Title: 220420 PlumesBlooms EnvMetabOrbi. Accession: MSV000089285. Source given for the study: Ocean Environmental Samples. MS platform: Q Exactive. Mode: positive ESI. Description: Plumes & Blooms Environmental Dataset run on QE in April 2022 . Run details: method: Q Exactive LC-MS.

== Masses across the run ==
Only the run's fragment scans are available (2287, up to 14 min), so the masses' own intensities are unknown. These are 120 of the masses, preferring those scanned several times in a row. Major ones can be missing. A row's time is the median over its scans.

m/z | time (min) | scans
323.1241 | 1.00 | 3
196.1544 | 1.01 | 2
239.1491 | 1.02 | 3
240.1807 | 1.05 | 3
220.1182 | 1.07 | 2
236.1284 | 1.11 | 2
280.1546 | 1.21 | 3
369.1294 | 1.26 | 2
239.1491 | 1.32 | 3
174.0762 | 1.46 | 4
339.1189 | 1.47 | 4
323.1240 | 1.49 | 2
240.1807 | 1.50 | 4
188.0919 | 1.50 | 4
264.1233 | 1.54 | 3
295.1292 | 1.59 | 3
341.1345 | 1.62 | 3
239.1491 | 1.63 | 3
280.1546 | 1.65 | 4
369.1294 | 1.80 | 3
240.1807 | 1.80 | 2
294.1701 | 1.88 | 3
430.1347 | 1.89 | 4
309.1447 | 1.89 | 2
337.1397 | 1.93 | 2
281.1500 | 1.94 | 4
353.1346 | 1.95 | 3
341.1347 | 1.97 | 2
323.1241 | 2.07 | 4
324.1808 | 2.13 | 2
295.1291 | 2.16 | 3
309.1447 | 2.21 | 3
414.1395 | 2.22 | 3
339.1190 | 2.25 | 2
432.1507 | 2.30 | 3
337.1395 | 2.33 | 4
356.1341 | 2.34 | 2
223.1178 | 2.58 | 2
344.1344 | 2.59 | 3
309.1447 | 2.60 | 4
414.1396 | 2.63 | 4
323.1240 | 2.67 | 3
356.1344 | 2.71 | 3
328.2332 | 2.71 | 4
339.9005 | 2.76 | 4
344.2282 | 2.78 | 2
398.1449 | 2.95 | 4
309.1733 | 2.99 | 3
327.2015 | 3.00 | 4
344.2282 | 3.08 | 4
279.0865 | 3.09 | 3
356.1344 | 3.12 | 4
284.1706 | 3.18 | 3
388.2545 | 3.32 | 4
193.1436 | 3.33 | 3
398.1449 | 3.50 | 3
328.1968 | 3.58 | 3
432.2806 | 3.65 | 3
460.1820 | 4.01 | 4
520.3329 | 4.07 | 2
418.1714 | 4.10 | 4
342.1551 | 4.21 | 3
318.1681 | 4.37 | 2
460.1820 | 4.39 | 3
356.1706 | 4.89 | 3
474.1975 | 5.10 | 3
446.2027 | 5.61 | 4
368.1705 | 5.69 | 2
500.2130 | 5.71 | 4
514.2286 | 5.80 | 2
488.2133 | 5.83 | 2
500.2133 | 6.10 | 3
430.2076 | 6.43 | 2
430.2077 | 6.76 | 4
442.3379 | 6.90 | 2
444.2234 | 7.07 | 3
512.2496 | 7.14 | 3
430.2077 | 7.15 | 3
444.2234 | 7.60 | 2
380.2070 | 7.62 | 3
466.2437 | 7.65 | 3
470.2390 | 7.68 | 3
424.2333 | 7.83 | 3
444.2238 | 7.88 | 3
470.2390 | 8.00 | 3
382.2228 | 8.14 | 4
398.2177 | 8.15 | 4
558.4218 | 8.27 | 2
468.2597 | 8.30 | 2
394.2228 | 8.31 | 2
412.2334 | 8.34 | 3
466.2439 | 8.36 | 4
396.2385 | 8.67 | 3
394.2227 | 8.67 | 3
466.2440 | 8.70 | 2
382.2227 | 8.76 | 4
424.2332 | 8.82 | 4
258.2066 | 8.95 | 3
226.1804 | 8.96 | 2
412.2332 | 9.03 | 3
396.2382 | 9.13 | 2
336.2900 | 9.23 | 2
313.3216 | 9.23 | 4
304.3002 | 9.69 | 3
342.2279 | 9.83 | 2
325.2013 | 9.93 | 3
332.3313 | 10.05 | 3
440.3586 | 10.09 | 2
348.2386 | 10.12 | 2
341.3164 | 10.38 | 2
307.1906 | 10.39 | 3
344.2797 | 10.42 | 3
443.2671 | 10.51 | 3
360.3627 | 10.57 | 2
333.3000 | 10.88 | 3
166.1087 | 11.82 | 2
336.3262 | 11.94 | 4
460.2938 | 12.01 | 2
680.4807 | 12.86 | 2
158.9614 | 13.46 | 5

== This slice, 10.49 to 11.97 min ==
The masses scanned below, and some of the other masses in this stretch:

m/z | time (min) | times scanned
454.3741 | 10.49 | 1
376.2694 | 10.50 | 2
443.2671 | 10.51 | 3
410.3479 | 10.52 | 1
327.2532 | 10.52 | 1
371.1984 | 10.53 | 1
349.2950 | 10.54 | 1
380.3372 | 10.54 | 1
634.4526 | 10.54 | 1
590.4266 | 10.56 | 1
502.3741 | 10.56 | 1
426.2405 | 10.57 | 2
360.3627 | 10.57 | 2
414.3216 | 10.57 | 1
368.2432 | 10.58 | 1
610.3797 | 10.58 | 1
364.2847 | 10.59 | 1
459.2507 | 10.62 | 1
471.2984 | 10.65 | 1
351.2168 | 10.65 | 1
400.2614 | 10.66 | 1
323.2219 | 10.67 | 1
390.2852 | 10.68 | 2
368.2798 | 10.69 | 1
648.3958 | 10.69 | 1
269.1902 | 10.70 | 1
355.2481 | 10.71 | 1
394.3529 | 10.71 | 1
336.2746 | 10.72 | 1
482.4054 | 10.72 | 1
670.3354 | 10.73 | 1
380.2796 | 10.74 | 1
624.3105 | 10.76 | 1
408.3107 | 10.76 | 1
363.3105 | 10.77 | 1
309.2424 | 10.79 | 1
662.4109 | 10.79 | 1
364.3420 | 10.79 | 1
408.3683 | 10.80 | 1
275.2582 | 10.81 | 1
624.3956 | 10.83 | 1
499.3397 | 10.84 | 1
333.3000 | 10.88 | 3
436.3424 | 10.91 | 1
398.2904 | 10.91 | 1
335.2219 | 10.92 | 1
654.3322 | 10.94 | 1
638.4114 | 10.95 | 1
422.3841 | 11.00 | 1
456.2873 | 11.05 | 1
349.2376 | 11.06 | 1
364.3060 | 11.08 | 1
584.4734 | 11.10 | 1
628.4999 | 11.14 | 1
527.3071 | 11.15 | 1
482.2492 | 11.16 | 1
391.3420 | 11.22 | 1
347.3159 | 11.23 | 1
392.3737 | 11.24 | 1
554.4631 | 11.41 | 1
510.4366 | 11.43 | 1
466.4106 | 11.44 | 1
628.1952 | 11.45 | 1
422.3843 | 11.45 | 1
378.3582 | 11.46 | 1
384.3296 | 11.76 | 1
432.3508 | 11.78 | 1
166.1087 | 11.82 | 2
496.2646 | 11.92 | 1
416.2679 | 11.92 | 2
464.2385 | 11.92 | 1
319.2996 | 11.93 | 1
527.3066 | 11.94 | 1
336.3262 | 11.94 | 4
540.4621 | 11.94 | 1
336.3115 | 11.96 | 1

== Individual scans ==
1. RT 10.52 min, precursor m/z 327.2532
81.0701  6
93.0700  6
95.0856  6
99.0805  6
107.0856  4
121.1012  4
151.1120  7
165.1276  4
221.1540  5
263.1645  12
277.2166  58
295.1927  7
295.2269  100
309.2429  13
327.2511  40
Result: Likely formula C19H34O4 ([M+H]+, ion C19H35O4+). (p = 0.97). Likely class: Fatty Acyls.
Candidates for C19H34O4 [M+H]+, with the chance of each: methyl 9,12-dioxooctadecanoate, CCCCCCC(=O)CCC(=O)CCCCCCCC(=O)OC 22%; methyl 8,11-dioxooctadecanoate, CCCCCCCC(=O)CCC(=O)CCCCCCC(=O)OC 3%; other 75%
Peaks: 327.2511 = C19H35O4+ (precursor); 309.2429 = C19H33O3+; 295.2269 = C18H31O3+; 277.2166 = C18H29O2+; 165.1276 = C11H17O+; 151.1120 = C10H15O+; 121.1012 = C9H13+; 107.0856 = C8H11+; 99.0805 = C6H11O+; 95.0856 = C7H11+; 93.0700 = C7H9+; 81.0701 = C6H9+

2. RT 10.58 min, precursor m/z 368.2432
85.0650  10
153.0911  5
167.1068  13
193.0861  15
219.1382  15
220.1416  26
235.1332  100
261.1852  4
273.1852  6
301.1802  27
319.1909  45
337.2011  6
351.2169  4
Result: Likely formula C20H30O5 ([M+NH4]+, ion C20H34NO5+). (p = 0.88).
Peaks: 351.2169 = C20H31O5+; 337.2011 = C19H29O5+; 319.1909 = C19H27O4+; 301.1802 = C19H25O3+; 273.1852 = C18H25O2+; 261.1852 = C17H25O2+; 235.1332 = C14H19O3+; 219.1382 = C14H19O2+; 193.0861 = C11H13O3+; 167.1068 = C10H15O2+; 153.0911 = C9H13O2+; 85.0650 = C5H9O+

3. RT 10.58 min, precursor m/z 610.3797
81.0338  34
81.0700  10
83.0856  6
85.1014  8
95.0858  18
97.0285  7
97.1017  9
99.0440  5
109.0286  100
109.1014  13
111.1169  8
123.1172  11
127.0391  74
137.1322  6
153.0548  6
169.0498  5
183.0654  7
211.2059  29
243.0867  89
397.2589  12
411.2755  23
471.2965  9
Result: Likely formula C29H52O12 ([M+NH4]+, ion C29H56NO12+). (p = 0.95). Likely class: Saccharolipids.
Peaks: 243.0867 = C11H15O6+; 211.2059 = C14H27O+; 183.0654 = C9H11O4+; 169.0498 = C8H9O4+; 153.0548 = C8H9O3+; 137.1322 = C10H17+; 127.0391 = C6H7O3+; 123.1172 = C9H15+; 111.1169 = C8H15+; 109.1014 = C8H13+; 109.0286 = C6H5O2+; 99.0440 = C5H7O2+; 97.1017 = C7H13+; 97.0285 = C5H5O2+; 95.0858 = C7H11+; 85.1014 = C6H13+; 83.0856 = C6H11+; 81.0700 = C6H9+; 81.0338 = C5H5O+

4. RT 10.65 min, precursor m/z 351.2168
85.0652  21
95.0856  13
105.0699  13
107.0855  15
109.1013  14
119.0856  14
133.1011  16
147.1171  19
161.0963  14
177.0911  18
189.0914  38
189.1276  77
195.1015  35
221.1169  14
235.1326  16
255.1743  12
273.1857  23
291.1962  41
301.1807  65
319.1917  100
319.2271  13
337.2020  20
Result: Appears at about the same time as scan 2, and together they fit one molecule, C20H30O5, as [M+NH4]+ there and [M+H]+ here. So this ion is probably C20H31O5+.
Candidates for C20H30O5 [M+H]+, with the chance of each: CCC=CCC1=C(CCCCC(CCC(=O)O)OC(C)=O)CCC1=O 20%; other 80%
Peaks: 337.2020 = C19H29O5+; 319.1917 = C19H27O4+; 301.1807 = C19H25O3+; 291.1962 = C18H27O3+; 273.1857 = C18H25O2+; 255.1743 = C18H23O+; 235.1326 = C14H19O3+; 221.1169 = C13H17O3+; 195.1015 = C11H15O3+; 189.1276 = C13H17O+; 189.0914 = C12H13O2+; 177.0911 = C11H13O2+; 161.0963 = C11H13O+; 147.1171 = C11H15+; 133.1011 = C10H13+; 119.0856 = C9H11+; 109.1013 = C8H13+; 107.0855 = C8H11+; 105.0699 = C8H9+; 95.0856 = C7H11+; 85.0652 = C5H9O+

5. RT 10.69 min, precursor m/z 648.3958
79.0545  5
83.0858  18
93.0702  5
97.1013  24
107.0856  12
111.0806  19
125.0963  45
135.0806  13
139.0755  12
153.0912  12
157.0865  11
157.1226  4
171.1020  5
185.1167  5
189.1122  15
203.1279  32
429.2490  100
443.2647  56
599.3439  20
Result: Likely formula C32H54O12 ([M+NH4]+, ion C32H58NO12+). (p = 1.00).
Peaks: 599.3439 = C31H51O11+; 443.2647 = C23H39O8+; 429.2490 = C22H37O8+; 203.1279 = C10H19O4+; 189.1122 = C9H17O4+; 185.1167 = C10H17O3+; 171.1020 = C9H15O3+; 157.1226 = C9H17O2+; 157.0865 = C8H13O3+; 153.0912 = C9H13O2+; 139.0755 = C8H11O2+; 135.0806 = C9H11O+; 125.0963 = C8H13O+; 111.0806 = C7H11O+; 107.0856 = C8H11+; 97.1013 = C7H13+; 93.0702 = C7H9+; 83.0858 = C6H11+; 79.0545 = C6H7+

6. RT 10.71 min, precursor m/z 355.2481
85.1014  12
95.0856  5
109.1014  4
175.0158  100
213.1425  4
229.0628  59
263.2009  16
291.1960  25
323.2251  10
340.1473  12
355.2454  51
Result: Composition C20H35O5+; not identified further. This scan alone may not settle the call.

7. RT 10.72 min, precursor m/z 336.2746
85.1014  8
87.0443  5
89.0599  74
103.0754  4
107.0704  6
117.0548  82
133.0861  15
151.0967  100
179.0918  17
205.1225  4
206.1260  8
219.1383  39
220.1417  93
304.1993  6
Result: Likely formula C17H34O5 ([M+NH4]+, ion C17H38NO5+). (p = 0.97).
Peaks: 179.0918 = C7H15O5+; 151.0967 = C6H15O4+; 117.0548 = C5H9O3+; 107.0704 = C4H11O3+; 103.0754 = C5H11O2+; 87.0443 = C4H7O2+; 85.1014 = C6H13+

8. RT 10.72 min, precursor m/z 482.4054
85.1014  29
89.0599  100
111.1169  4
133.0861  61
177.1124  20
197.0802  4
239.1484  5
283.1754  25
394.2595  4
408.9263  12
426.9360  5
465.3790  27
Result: Likely formula C25H52O7 ([M+NH4]+, ion C25H56NO7+). (p = 0.97).
Peaks: 465.3790 = C25H53O7+; 283.1754 = C12H27O7+; 239.1484 = C10H23O6+; 111.1169 = C8H15+; 85.1014 = C6H13+

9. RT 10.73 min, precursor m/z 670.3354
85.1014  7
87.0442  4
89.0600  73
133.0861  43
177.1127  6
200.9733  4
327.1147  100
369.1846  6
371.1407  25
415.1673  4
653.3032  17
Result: Fragments with one fitting formula: 133.0861 C6H13O3+, 89.0600 C4H9O2+, 85.1014 C6H13+.

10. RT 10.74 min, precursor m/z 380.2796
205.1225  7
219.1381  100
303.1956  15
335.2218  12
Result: Composition C22H38NO4+; not identified further. (p = 0.98).
Peaks: 335.2218 = C20H31O4+; 303.1956 = C19H27O3+; 219.1381 = C14H19O2+; 205.1225 = C13H17O2+

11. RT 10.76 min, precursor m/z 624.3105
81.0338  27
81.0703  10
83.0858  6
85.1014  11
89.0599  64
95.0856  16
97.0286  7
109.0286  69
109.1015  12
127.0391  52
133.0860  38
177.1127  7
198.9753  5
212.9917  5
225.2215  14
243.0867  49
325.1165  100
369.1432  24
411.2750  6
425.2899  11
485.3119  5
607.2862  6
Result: Fragments with one fitting formula: 133.0860 C6H13O3+, 127.0391 C6H7O3+, 109.1015 C8H13+, 109.0286 C6H5O2+, 97.0286 C5H5O2+, 95.0856 C7H11+, 89.0599 C4H9O2+, 85.1014 C6H13+, 83.0858 C6H11+, 81.0703 C6H9+, 81.0338 C5H5O+.

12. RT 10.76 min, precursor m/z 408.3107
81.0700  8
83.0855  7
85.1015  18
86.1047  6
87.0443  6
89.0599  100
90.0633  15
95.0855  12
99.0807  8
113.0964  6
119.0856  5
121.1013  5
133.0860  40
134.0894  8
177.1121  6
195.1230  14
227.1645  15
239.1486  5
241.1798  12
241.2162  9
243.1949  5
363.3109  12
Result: Best ion formula, uncertain: C24H42NO4+. (p = 0.84).
Peaks: 243.1949 = C14H27O3+; 241.2162 = C15H29O2+; 241.1798 = C14H25O3+; 227.1645 = C13H23O3+; 121.1013 = C9H13+; 119.0856 = C9H11+; 113.0964 = C7H13O+; 99.0807 = C6H11O+; 95.0855 = C7H11+; 87.0443 = C4H7O2+; 85.1015 = C6H13+; 83.0855 = C6H11+; 81.0700 = C6H9+

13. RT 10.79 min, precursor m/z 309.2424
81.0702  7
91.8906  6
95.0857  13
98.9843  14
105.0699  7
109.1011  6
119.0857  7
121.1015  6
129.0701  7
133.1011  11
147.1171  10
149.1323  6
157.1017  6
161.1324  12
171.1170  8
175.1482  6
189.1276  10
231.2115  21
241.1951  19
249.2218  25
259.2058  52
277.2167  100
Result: Composition C19H33O3+; not identified further. (p = 1.00).
Peaks: 277.2167 = C18H29O2+; 259.2058 = C18H27O+; 249.2218 = C17H29O+; 241.1951 = C18H25+; 231.2115 = C17H27+; 175.1482 = C13H19+; 161.1324 = C12H17+; 157.1017 = C12H13+; 149.1323 = C11H17+; 147.1171 = C11H15+; 133.1011 = C10H13+; 129.0701 = C10H9+; 121.1015 = C9H13+; 119.0857 = C9H11+; 109.1011 = C8H13+; 105.0699 = C8H9+; 95.0857 = C7H11+; 81.0702 = C6H9+

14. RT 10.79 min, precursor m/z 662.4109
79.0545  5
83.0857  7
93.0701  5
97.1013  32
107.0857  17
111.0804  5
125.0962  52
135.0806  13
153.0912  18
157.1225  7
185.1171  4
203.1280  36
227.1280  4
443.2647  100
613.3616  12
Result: Likely formula C33H56O12 ([M+NH4]+, ion C33H60NO12+). (p = 1.00).
Candidates for C33H56O12 [M+NH4]+, with the chance of each: COC(=O)CCCCCCCC(=O)OCC(COC(=O)CCCCCCCC(=O)OC)OC(=O)CCCCCCCC(=O)OC (in silico) 17%; other 83%
Peaks: 443.2647 = C23H39O8+; 227.1280 = C12H19O4+; 203.1280 = C10H19O4+; 185.1171 = C10H17O3+; 157.1225 = C9H17O2+; 153.0912 = C9H13O2+; 135.0806 = C9H11O+; 125.0962 = C8H13O+; 111.0804 = C7H11O+; 107.0857 = C8H11+; 97.1013 = C7H13+; 93.0701 = C7H9+; 83.0857 = C6H11+; 79.0545 = C6H7+

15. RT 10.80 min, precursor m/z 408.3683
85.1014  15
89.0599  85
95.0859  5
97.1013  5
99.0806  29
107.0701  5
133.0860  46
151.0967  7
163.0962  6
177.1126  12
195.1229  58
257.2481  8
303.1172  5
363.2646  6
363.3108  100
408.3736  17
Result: Likely formula C22H46O5 ([M+NH4]+, ion C22H50NO5+). (p = 0.92).
Candidates for C22H46O5 [M+NH4]+, with the chance of each: 2-[2-[2-(2-tetradecoxyethoxy)ethoxy]ethoxy]ethanol, CCCCCCCCCCCCCCOCCOCCOCCOCCO 23%; other 77%
Peaks: 408.3736 = C22H50NO5+ (precursor); 363.3108 = C20H43O5+; 195.1229 = C8H19O5+; 163.0962 = C7H15O4+; 151.0967 = C6H15O4+; 107.0701 = C4H11O3+; 99.0806 = C6H11O+; 97.1013 = C7H13+; 95.0859 = C7H11+; 85.1014 = C6H13+

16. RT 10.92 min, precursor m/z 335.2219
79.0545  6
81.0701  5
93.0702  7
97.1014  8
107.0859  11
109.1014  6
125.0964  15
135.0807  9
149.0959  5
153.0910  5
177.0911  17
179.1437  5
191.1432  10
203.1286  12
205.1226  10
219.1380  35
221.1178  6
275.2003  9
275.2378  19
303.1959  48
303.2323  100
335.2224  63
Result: Composition C20H31O4+; not identified further. (p = 1.00).
Peaks: 335.2224 = C20H31O4+ (precursor); 303.1959 = C19H27O3+; 275.2003 = C18H27O2+; 221.1178 = C13H17O3+; 219.1380 = C14H19O2+; 205.1226 = C13H17O2+; 203.1286 = C10H19O4+; 191.1432 = C13H19O+; 179.1437 = C12H19O+; 177.0911 = C11H13O2+; 153.0910 = C9H13O2+; 149.0959 = C10H13O+; 135.0807 = C9H11O+; 125.0964 = C8H13O+; 109.1014 = C8H13+; 107.0859 = C8H11+; 97.1014 = C7H13+; 93.0702 = C7H9+; 81.0701 = C6H9+; 79.0545 = C6H7+

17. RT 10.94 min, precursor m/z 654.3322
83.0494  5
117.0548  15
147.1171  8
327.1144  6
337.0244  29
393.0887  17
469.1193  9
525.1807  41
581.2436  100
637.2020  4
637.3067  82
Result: Tentatively CC(C)(C)c1ccc(OP2(=O)OCC3(CO2)COP(=O)(Oc2ccc(C(C)(C)C)cc2C(C)(C)C)OC3)c(C(C)(C)C)c1 (C33H50O8P2, [M+NH4]+). (p = 0.66). Likely class: Organic phosphoric acids and derivatives.
Candidates for C33H50O8P2 [M+NH4]+, with the chance of each: CC(C)(C)c1ccc(OP2(=O)OCC3(CO2)COP(=O)(Oc2ccc(C(C)(C)C)cc2C(C)(C)C)OC3)c(C(C)(C)C)c1 66%; other 34%
Peaks: 637.3067 = C33H51O8P2+; 581.2436 = C29H43O8P2+; 525.1807 = C25H35O8P2+; 469.1193 = C21H27O8P2+; 393.0887 = C18H21NO5P2+•; 337.0244 = C11H15O8P2+; 327.1144 = C19H20O3P+; 147.1171 = C11H15+; 117.0548 = C5H9O3+; 83.0494 = C5H7O+

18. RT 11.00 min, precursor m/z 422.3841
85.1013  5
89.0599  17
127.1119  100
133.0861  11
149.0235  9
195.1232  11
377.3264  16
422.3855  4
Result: Best ion formula, uncertain: C23H52NO5+. (p = 0.55).
Candidates for C23H48O5 [M+NH4]+, with the chance of each: 2-[2-[2-(2-pentadecoxyethoxy)ethoxy]ethoxy]ethanol, CCCCCCCCCCCCCCCOCCOCCOCCOCCO 37%; other 63%
Peaks: 422.3855 = C23H52NO5+ (precursor); 377.3264 = C21H45O5+; 195.1232 = C8H19O5+; 127.1119 = C8H15O+; 85.1013 = C6H13+

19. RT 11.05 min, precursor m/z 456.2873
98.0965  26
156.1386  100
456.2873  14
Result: Tentative formulas, best first: C24H43NO5P+ 0.31. Fragments with one fitting formula: 156.1386 C9H18NO+, 98.0965 C6H12N+.

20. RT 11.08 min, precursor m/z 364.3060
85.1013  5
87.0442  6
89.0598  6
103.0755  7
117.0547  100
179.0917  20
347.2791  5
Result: [M+NH4]+ of C19H38O5; a weak lead is methyl 2-[2-(2-dodecoxyethoxy)ethoxy]acetate, CCCCCCCCCCCCOCCOCCOCC(=O)OC or something close to it. (p = 0.55).
Peaks: 347.2791 = C19H39O5+; 179.0917 = C7H15O5+; 117.0547 = C5H9O3+; 103.0755 = C5H11O2+; 87.0442 = C4H7O2+; 85.1013 = C6H13+

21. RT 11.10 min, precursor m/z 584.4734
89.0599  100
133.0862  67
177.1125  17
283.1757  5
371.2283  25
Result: [M+NH4]+ of C30H62O9; a weak lead is CCCCCCCCCCCCCCOCCOCCOCCOCCOCCOCCOCCOCCO or something close to it. (p = 0.60). Likely class: Organooxygen compounds.
Peaks: 371.2283 = C16H35O9+; 283.1757 = C12H27O7+; 177.1125 = C8H17O4+; 133.0862 = C6H13O3+; 89.0599 = C4H9O2+

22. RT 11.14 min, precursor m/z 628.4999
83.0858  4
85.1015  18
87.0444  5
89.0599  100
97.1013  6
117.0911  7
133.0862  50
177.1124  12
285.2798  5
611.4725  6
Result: [M+NH4]+ of C32H66O10; a weak lead is CCCCCCCCCCCCCCOCCOCCOCCOCCOCCOCCOCCOCCOCCO or something close to it. (p = 0.69).
Peaks: 611.4725 = C32H67O10+; 285.2798 = C18H37O2+; 177.1124 = C8H17O4+; 133.0862 = C6H13O3+; 117.0911 = C6H13O2+; 97.1013 = C7H13+; 89.0599 = C4H9O2+; 87.0444 = C4H7O2+; 85.1015 = C6H13+; 83.0858 = C6H11+

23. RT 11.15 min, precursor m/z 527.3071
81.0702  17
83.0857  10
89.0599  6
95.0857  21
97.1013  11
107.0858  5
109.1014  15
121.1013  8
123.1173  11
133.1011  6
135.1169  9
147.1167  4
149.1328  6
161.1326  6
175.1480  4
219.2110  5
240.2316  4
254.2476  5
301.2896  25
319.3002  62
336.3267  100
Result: Fragments with one fitting formula: 161.1326 C12H17+, 149.1328 C11H17+, 135.1169 C10H15+, 133.1011 C10H13+, 123.1173 C9H15+, 121.1013 C9H13+, 109.1014 C8H13+, 97.1013 C7H13+, 95.0857 C7H11+, 89.0599 C4H9O2+, 83.0857 C6H11+, 81.0702 C6H9+.

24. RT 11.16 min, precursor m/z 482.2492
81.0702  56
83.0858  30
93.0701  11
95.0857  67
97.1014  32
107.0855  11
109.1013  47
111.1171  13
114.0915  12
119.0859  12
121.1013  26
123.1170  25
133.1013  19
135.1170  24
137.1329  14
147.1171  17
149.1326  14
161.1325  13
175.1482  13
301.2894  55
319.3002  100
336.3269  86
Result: Fragments with one fitting formula: 161.1325 C12H17+, 149.1326 C11H17+, 147.1171 C11H15+, 137.1329 C10H17+, 135.1170 C10H15+, 133.1013 C10H13+, 123.1170 C9H15+, 121.1013 C9H13+, 119.0859 C9H11+, 114.0915 C6H12NO+, 111.1171 C8H15+, 109.1013 C8H13+, 107.0855 C8H11+, 97.1014 C7H13+, 95.0857 C7H11+, 93.0701 C7H9+, 83.0858 C6H11+, 81.0702 C6H9+.

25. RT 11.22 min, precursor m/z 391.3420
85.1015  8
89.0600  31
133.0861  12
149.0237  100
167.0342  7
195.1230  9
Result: Composition C22H47O5+; not identified further.

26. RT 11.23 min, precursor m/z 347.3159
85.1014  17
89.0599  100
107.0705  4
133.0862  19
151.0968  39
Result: [M+H]+ of C20H42O4; probably 2-[2-(2-tetradecoxyethoxy)ethoxy]ethanol, CCCCCCCCCCCCCCOCCOCCOCCO or a near isomer. (p = 0.72). Likely class: Organooxygen compounds.
Peaks: 151.0968 = C6H15O4+; 107.0705 = C4H11O3+; 85.1014 = C6H13+

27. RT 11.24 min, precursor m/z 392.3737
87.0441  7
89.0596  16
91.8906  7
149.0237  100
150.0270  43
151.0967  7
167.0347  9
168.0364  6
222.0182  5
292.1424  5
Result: Best ion formula, uncertain: C22H50NO4+. This scan alone may not settle the call.

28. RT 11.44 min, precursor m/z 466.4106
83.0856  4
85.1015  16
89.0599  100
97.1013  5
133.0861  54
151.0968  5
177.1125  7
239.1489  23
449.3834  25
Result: [M+NH4]+ of C25H52O6; a weak lead is CCCCCCCCCCCCCCCOCCOCCOCCOCCOCCO or something close to it. (p = 0.54).
Peaks: 449.3834 = C25H53O6+; 239.1489 = C10H23O6+; 151.0968 = C6H15O4+; 97.1013 = C7H13+; 85.1015 = C6H13+; 83.0856 = C6H11+

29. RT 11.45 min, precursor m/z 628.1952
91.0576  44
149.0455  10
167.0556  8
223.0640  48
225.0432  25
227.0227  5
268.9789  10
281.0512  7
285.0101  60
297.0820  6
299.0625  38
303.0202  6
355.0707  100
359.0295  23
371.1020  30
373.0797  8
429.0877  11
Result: Reads as siloxane background ion. (p = 0.95)

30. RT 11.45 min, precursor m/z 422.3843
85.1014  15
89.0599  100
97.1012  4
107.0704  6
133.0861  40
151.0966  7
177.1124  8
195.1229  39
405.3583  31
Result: [M+NH4]+ of C23H48O5; a weak lead is 2-[2-[2-(2-pentadecoxyethoxy)ethoxy]ethoxy]ethanol, CCCCCCCCCCCCCCCOCCOCCOCCOCCO or something close to it. (p = 0.52). Likely class: Organooxygen compounds.
Peaks: 405.3583 = C23H49O5+; 195.1229 = C8H19O5+; 151.0966 = C6H15O4+; 107.0704 = C4H11O3+; 97.1012 = C7H13+; 85.1014 = C6H13+

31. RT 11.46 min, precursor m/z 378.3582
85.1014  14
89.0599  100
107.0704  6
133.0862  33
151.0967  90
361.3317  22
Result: [M+NH4]+ of C21H44O4; a weak lead is 2-[2-(2-pentadecoxyethoxy)ethoxy]ethanol, CCCCCCCCCCCCCCCOCCOCCOCCO or something close to it. (p = 0.66). Likely class: Organooxygen compounds.
Peaks: 361.3317 = C21H45O4+; 151.0967 = C6H15O4+; 107.0704 = C4H11O3+; 85.1014 = C6H13+

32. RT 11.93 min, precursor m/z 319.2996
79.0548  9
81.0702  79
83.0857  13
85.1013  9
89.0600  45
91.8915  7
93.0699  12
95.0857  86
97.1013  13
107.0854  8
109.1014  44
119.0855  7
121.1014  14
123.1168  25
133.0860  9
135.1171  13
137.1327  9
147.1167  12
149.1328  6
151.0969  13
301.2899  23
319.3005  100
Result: Best ion formula, uncertain: C22H39O+. (p = 0.82).
Peaks: 319.3005 = C22H39O+ (precursor); 301.2899 = C22H37+; 149.1328 = C11H17+; 147.1167 = C11H15+; 137.1327 = C10H17+; 135.1171 = C10H15+; 123.1168 = C9H15+; 121.1014 = C9H13+; 119.0855 = C9H11+; 109.1014 = C8H13+; 107.0854 = C8H11+; 97.1013 = C7H13+; 95.0857 = C7H11+; 93.0699 = C7H9+; 85.1013 = C6H13+; 83.0857 = C6H11+; 81.0702 = C6H9+; 79.0548 = C6H7+

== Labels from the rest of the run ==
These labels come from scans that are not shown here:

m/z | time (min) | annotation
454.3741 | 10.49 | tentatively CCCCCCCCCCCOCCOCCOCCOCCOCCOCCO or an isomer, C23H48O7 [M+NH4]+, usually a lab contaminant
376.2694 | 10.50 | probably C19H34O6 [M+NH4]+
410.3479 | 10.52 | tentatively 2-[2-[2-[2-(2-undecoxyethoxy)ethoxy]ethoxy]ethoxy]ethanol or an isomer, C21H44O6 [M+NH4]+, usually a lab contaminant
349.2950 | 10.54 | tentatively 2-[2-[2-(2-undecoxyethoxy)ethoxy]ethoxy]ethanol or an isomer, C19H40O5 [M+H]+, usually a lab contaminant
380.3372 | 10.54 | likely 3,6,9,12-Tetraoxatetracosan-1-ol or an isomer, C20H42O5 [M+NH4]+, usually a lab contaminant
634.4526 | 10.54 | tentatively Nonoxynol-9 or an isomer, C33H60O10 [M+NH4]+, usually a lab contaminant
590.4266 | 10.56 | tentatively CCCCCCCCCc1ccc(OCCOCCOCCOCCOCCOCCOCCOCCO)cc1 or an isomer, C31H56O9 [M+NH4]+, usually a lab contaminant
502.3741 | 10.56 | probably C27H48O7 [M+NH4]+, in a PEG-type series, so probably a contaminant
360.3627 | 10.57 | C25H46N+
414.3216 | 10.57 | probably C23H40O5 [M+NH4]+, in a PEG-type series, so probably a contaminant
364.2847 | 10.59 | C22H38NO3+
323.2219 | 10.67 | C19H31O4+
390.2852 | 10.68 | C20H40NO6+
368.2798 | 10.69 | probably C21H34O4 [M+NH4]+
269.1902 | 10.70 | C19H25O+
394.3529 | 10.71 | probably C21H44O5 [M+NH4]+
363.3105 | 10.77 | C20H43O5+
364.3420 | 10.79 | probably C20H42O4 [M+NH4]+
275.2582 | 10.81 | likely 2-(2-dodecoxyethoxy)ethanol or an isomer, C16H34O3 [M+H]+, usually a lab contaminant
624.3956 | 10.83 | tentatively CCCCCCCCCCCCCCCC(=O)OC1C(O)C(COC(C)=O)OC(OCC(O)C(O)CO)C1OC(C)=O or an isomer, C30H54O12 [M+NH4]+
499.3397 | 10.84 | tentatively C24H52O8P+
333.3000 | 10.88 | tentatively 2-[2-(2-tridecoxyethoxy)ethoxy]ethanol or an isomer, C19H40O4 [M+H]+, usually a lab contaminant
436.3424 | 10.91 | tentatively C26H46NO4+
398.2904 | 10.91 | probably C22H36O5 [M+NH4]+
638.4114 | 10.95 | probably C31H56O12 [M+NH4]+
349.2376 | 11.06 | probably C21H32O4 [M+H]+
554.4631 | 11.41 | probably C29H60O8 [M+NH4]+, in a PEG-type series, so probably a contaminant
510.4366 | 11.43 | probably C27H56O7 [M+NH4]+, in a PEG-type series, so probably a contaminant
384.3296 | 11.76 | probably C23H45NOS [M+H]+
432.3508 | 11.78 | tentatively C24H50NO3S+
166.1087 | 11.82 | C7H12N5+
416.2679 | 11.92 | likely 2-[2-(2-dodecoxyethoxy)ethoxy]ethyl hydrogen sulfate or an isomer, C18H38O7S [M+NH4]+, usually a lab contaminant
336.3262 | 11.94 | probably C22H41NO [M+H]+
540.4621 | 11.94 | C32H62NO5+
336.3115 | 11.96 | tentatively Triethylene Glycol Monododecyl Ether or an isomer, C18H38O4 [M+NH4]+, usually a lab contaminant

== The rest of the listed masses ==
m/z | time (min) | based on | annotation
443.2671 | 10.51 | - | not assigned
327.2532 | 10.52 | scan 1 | probably C19H34O4 [M+H]+
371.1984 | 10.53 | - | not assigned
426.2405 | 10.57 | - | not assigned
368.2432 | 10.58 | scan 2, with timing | probably [M+NH4]+ of the molecule that gives 351.2168 (C20H30O5)
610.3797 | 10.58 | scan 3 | probably C29H52O12 [M+NH4]+
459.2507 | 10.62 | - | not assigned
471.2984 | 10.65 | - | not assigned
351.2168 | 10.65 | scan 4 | probably C20H30O5 [M+H]+
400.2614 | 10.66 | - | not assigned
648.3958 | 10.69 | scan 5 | probably C32H54O12 [M+NH4]+
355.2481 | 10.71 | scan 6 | probably C20H35O5+
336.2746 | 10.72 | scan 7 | probably C17H34O5 [M+NH4]+
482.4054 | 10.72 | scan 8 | probably C25H52O7 [M+NH4]+
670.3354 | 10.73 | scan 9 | not assigned
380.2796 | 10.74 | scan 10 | C22H38NO4+
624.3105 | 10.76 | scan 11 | not assigned
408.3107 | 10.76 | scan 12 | tentatively C24H42NO4+
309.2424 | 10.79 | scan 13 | C19H33O3+
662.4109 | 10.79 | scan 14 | probably C33H56O12 [M+NH4]+
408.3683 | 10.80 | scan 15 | probably C22H46O5 [M+NH4]+
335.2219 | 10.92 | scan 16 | C20H31O4+
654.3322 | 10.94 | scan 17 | tentatively CC(C)(C)c1ccc(OP2(=O)OCC3(CO2)COP(=O)(Oc2ccc(C(C)(C)C)cc2C(C)(C)C)OC3)c(C(C)(C)C)c1, C33H50O8P2 [M+NH4]+, usually a lab contaminant
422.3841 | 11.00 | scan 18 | tentatively C23H52NO5+, in a PEG-type series, so probably a contaminant
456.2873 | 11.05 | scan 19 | not assigned
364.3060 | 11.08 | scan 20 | tentatively methyl 2-[2-(2-dodecoxyethoxy)ethoxy]acetate or an isomer, C19H38O5 [M+NH4]+, usually a lab contaminant
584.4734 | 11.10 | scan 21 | tentatively CCCCCCCCCCCCCCOCCOCCOCCOCCOCCOCCOCCOCCO or an isomer, C30H62O9 [M+NH4]+, usually a lab contaminant
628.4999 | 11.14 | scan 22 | tentatively CCCCCCCCCCCCCCOCCOCCOCCOCCOCCOCCOCCOCCOCCO or an isomer, C32H66O10 [M+NH4]+, usually a lab contaminant
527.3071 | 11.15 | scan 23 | not assigned
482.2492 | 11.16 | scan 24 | not assigned
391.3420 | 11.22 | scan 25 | probably C22H47O5+
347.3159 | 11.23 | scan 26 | likely 2-[2-(2-tetradecoxyethoxy)ethoxy]ethanol or an isomer, C20H42O4 [M+H]+, usually a lab contaminant
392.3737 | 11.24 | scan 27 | tentatively C22H50NO4+
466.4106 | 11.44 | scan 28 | tentatively CCCCCCCCCCCCCCCOCCOCCOCCOCCOCCO or an isomer, C25H52O6 [M+NH4]+, usually a lab contaminant
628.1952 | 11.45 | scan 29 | probably a siloxane background ion
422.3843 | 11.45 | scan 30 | tentatively 2-[2-[2-(2-pentadecoxyethoxy)ethoxy]ethoxy]ethanol or an isomer, C23H48O5 [M+NH4]+, usually a lab contaminant
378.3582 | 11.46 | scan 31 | tentatively 2-[2-(2-pentadecoxyethoxy)ethoxy]ethanol or an isomer, C21H44O4 [M+NH4]+, usually a lab contaminant
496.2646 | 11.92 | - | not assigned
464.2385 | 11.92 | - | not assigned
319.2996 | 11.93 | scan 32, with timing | probably [M+H-NH3]+ of the molecule that gives 336.3262 (C22H41NO)
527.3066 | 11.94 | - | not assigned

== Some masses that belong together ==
- At 10.65 min, 2 masses probably come from one molecule, C20H30O5: 351.2168 [M+H]+ and 368.2432 [M+NH4]+.
- At 11.94 min, 2 masses probably come from one molecule, C22H41NO: 336.3262 [M+H]+ and 319.2996 [M+H-NH3]+.